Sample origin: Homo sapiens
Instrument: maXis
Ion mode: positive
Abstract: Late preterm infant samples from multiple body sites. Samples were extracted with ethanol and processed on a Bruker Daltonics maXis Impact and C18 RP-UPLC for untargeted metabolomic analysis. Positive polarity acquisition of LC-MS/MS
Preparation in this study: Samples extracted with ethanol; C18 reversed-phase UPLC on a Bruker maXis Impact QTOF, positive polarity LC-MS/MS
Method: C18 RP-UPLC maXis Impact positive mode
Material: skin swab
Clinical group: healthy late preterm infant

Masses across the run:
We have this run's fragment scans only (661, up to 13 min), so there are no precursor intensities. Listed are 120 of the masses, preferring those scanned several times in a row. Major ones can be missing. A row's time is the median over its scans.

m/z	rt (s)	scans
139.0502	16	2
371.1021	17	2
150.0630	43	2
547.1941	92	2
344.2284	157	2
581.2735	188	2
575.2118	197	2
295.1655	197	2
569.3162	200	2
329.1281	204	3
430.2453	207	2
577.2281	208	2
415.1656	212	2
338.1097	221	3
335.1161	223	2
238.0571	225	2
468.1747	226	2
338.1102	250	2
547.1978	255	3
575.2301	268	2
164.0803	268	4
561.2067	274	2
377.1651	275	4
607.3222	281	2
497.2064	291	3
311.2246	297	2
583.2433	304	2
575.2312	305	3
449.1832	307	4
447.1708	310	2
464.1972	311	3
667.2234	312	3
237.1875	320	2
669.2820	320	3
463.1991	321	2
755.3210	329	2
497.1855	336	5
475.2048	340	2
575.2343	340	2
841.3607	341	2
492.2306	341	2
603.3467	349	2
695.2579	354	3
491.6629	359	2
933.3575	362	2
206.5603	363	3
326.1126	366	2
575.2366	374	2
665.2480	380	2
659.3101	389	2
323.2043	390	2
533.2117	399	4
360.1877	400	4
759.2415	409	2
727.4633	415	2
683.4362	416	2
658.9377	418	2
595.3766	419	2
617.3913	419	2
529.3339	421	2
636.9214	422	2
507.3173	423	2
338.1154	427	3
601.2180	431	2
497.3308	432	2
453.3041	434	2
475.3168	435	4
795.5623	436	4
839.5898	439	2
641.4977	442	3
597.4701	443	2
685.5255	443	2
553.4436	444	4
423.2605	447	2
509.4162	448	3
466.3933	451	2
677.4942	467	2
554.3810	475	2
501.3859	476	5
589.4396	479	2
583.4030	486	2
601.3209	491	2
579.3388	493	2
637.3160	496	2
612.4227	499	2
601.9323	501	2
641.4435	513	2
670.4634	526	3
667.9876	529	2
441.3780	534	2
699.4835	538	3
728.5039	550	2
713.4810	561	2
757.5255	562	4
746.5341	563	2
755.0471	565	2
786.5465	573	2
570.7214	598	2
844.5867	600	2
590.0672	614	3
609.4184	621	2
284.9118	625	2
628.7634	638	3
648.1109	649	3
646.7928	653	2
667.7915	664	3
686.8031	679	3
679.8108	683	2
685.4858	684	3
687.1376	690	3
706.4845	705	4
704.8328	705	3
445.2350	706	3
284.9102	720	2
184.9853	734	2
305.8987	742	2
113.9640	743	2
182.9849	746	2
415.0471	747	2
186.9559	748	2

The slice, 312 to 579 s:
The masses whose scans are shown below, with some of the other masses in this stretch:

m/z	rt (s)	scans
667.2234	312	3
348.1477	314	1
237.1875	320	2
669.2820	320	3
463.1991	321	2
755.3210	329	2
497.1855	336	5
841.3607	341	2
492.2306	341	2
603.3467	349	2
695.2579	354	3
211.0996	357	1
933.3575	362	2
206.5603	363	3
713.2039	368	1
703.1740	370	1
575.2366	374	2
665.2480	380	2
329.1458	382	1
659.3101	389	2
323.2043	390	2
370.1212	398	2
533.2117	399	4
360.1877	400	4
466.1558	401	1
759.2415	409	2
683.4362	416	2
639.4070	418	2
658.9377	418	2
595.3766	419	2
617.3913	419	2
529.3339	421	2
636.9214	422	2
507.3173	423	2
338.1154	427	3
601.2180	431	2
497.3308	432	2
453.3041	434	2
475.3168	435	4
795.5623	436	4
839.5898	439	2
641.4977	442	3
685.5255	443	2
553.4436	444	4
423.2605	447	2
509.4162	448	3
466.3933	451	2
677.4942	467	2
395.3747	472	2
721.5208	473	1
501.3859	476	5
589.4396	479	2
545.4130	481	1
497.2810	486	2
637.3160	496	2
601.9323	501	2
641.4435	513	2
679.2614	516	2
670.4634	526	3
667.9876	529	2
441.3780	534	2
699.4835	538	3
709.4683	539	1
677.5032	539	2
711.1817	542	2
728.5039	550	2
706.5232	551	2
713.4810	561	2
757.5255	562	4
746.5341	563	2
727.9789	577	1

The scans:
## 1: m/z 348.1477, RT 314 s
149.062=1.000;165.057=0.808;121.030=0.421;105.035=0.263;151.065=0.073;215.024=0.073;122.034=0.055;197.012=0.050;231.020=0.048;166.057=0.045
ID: Ion formula C18H22NO6+; adduct and structure open.
Peak formulas, by exact mass: m/z 105.035 C7H5O+ | m/z 121.030 C7H5O2+

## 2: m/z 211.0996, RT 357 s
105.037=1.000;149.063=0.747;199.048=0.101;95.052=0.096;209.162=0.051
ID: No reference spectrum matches. Formula candidates: C8H19O4S+ 0.14.

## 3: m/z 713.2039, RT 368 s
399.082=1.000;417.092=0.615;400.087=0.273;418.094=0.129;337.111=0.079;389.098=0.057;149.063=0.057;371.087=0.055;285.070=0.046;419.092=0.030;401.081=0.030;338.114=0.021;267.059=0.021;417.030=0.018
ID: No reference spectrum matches. Formula candidates: C30H37N2O18+ 0.17.

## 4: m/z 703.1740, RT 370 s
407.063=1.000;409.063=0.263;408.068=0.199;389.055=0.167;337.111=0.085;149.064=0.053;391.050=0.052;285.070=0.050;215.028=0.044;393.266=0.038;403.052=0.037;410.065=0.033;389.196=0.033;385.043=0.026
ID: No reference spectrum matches. No formula scored well.

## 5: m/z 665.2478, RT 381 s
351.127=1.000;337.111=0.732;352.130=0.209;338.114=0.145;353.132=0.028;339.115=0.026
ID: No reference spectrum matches. Formula candidates: C32H41O15+ 0.22.

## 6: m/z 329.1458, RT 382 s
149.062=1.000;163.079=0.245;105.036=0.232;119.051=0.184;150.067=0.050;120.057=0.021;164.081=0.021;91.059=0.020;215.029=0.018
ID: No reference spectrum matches. Formula candidates: C17H21N4OS+ 0.09.

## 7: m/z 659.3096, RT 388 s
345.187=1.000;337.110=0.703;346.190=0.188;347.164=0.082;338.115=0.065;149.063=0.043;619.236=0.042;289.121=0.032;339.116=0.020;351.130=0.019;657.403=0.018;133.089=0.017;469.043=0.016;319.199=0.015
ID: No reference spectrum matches. Formula candidates: C37H47N4O3S2+ 0.23.

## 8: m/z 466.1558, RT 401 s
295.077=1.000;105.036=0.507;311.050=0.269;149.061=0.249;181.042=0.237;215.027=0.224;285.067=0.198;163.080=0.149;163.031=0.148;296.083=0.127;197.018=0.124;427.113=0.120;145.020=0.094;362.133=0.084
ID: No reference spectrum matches. No formula scored well.

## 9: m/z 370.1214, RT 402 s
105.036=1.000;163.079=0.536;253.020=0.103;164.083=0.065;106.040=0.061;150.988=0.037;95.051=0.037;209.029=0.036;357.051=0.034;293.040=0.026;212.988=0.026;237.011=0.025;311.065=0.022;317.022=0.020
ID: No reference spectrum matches. Formula candidates: C16H21FN3O4S+ 0.68; C19H20N3O3S+ 0.32. Top candidate: [M+H]+ of C16H20FN3O4S.

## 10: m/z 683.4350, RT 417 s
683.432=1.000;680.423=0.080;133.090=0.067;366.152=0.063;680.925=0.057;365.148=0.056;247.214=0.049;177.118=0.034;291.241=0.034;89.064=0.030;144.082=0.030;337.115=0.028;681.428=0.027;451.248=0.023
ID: Tentative composition C35H64NaO11+. This scan alone may not settle the call.

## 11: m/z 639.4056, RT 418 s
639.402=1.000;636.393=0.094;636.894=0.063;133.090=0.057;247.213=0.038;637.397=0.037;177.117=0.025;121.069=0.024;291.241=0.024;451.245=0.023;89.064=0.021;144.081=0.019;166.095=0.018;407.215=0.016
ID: Tentative composition C33H60NaO10+. This scan alone may not settle the call.

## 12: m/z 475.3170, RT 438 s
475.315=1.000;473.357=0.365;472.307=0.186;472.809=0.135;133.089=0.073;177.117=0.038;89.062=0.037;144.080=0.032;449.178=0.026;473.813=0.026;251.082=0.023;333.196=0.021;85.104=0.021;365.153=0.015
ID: Tentative composition C27H43N2O5+. The call may need more than this one scan.

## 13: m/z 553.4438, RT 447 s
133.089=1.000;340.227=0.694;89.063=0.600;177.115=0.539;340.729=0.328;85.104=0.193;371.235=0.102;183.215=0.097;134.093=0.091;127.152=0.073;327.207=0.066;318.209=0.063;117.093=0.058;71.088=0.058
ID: Tentative composition C28H61N2O8+. Another ion of the same compound would help confirm this. Much of the strong signal is not assigned to this ion.

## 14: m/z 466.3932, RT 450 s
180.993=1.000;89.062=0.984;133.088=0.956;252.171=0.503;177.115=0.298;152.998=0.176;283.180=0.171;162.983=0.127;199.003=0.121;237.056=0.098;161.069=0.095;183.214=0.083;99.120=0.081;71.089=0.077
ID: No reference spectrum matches. No formula scored well.

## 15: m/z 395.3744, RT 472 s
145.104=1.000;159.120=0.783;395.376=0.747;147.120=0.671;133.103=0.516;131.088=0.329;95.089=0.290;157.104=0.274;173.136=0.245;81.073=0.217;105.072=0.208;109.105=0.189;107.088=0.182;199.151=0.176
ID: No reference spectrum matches. No formula scored well.

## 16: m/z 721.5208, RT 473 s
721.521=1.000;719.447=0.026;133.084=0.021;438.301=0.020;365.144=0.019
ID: Ion formula C40H74NaO9+; adduct and structure open. Another ion of the same compound would help confirm this.

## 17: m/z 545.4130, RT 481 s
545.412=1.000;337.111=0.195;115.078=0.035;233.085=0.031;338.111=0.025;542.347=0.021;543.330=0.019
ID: Tentative composition C32H58NaO5+. Another ion of the same compound would help confirm this.

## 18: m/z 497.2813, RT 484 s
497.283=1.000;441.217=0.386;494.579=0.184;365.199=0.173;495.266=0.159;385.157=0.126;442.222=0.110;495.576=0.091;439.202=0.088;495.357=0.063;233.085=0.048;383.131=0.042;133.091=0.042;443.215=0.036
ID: Tentatively bis(2,4-ditert-butylphenyl) hydrogen phosphate, CC(C)(C)c1ccc(OP(=O)(O)Oc2ccc(C(C)(C)C)cc2C(C)(C)C)c(C(C)(C)C)c1 (C28H43O4P, [M+Na]+). Class: Organic phosphoric acids and derivatives. Another ion of the same compound would help confirm this.
Peak formulas, by exact mass: m/z 385.157 C20H27NaO4P+ loss of C8H16 | m/z 439.202 C24H33NaO4P+ loss of C4H10 | m/z 441.217 C24H35NaO4P+ loss of C4H8 | m/z 497.283 C28H43NaO4P+ (precursor)

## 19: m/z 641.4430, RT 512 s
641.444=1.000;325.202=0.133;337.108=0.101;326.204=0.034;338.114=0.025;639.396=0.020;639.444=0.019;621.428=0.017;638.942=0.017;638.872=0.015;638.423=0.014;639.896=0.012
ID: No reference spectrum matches. Formula candidates: C39H61O7+ 0.16.

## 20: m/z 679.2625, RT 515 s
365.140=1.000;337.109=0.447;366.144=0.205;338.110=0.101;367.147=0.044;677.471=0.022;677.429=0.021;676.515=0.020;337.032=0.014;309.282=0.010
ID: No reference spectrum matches. Formula candidates: C33H43O15+ 0.32.

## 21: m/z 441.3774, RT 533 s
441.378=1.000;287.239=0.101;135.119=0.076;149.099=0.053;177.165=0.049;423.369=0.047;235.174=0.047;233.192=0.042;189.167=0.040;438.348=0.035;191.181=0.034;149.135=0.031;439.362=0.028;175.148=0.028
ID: Tentative composition C30H49O2+. This scan alone may not settle the call.

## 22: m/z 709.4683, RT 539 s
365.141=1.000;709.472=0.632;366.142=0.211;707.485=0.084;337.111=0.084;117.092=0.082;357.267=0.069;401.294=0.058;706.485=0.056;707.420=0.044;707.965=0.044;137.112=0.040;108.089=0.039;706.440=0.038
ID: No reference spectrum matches. Formula candidates: C43H65O8+ 0.09.

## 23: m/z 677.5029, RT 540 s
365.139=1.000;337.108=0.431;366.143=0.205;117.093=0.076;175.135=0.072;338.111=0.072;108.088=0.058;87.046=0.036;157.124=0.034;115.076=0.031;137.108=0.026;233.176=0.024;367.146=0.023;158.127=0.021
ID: Tentative composition C37H70N2NaO7+. This scan alone may not settle the call.

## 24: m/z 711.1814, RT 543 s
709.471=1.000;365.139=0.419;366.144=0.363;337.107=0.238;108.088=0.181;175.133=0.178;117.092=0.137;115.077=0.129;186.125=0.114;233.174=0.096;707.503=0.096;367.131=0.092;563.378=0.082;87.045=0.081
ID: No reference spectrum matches. No formula scored well. Small ions: 115.077 C6H11O2+, 87.045 C4H7O2+.

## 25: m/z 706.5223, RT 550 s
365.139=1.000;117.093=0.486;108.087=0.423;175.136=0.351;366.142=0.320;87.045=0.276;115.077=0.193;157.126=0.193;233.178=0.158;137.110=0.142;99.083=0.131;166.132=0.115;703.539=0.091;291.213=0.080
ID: Tentative composition C41H73NO6P+. Another ion of the same compound would help confirm this.

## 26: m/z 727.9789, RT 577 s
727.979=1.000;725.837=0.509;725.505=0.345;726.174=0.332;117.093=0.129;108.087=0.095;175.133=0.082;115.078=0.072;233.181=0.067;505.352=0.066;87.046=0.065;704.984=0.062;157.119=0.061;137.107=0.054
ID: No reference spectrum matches. No formula scored well. Small ions: 117.093 C6H13O2+, 87.046 C4H7O2+.

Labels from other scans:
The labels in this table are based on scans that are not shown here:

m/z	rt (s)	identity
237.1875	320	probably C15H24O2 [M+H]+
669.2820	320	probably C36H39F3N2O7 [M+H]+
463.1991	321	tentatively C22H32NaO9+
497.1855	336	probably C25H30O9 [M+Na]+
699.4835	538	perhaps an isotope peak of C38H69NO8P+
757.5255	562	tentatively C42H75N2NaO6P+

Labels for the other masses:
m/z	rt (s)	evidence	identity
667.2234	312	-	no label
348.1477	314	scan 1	C18H22NO6+
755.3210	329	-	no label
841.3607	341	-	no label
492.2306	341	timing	probably [M+NH4]+ of the molecule that gives 497.1855 (C25H30O9)
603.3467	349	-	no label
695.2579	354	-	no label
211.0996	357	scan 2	no label
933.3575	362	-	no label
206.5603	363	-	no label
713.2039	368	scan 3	no label
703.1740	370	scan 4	no label
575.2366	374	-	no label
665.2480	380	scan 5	no label
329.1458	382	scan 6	no label
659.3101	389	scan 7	no label
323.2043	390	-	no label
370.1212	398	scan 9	no label
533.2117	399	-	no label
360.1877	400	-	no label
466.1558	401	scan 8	no label
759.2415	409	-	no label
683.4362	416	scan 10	tentatively C35H64NaO11+, in a PEG-type series, so probably a contaminant
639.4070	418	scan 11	tentatively C33H60NaO10+, in a PEG-type series, so probably a contaminant
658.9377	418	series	likely a PEG-type polymer or detergent, in a series with steps of C2H4O
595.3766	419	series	likely a PEG-type polymer or detergent, in a series with steps of C2H4O
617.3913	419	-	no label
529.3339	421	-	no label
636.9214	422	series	likely a PEG-type polymer or detergent, in a series with steps of C2H4O
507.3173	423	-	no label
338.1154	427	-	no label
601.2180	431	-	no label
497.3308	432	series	likely a PEG-type polymer or detergent, in a series with steps of C2H4O
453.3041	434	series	likely a PEG-type polymer or detergent, in a series with steps of C2H4O
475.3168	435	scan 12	tentatively C27H43N2O5+
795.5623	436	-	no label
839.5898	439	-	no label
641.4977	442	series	likely a PEG-type polymer or detergent, in a series with steps of C2H4O
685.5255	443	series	likely a PEG-type polymer or detergent, in a series with steps of C2H4O
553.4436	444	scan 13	tentatively C28H61N2O8+ (the spectrum may be mixed)
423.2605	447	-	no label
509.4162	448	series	likely a PEG-type polymer or detergent, in a series with steps of C2H4O
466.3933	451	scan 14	no label
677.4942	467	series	likely a PEG-type polymer or detergent, in a series with steps of C2H4O
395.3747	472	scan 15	no label
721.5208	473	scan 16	probably C40H74NaO9+, in a PEG-type series, so probably a contaminant
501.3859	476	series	likely a PEG-type polymer or detergent, in a series with steps of C2H4O
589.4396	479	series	likely a PEG-type polymer or detergent, in a series with steps of C2H4O
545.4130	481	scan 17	tentatively C32H58NaO5+, in a PEG-type series, so probably a contaminant
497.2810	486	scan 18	tentatively bis(2,4-ditert-butylphenyl) hydrogen phosphate, C28H43O4P [M+Na]+, usually a lab contaminant
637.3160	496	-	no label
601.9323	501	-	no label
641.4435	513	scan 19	no label
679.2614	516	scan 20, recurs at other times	no label (perhaps background, or a peak's tail)
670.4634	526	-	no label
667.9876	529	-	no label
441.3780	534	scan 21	tentatively C30H49O2+
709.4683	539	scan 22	no label
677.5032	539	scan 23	tentatively C37H70N2NaO7+
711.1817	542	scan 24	no label
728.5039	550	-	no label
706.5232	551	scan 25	tentatively C41H73NO6P+
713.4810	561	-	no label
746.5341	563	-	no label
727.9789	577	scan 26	no label

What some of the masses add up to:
- At 336 s, 2 masses probably come from one molecule, C25H30O9: 497.1855 [M+Na]+ and 492.2306 [M+NH4]+.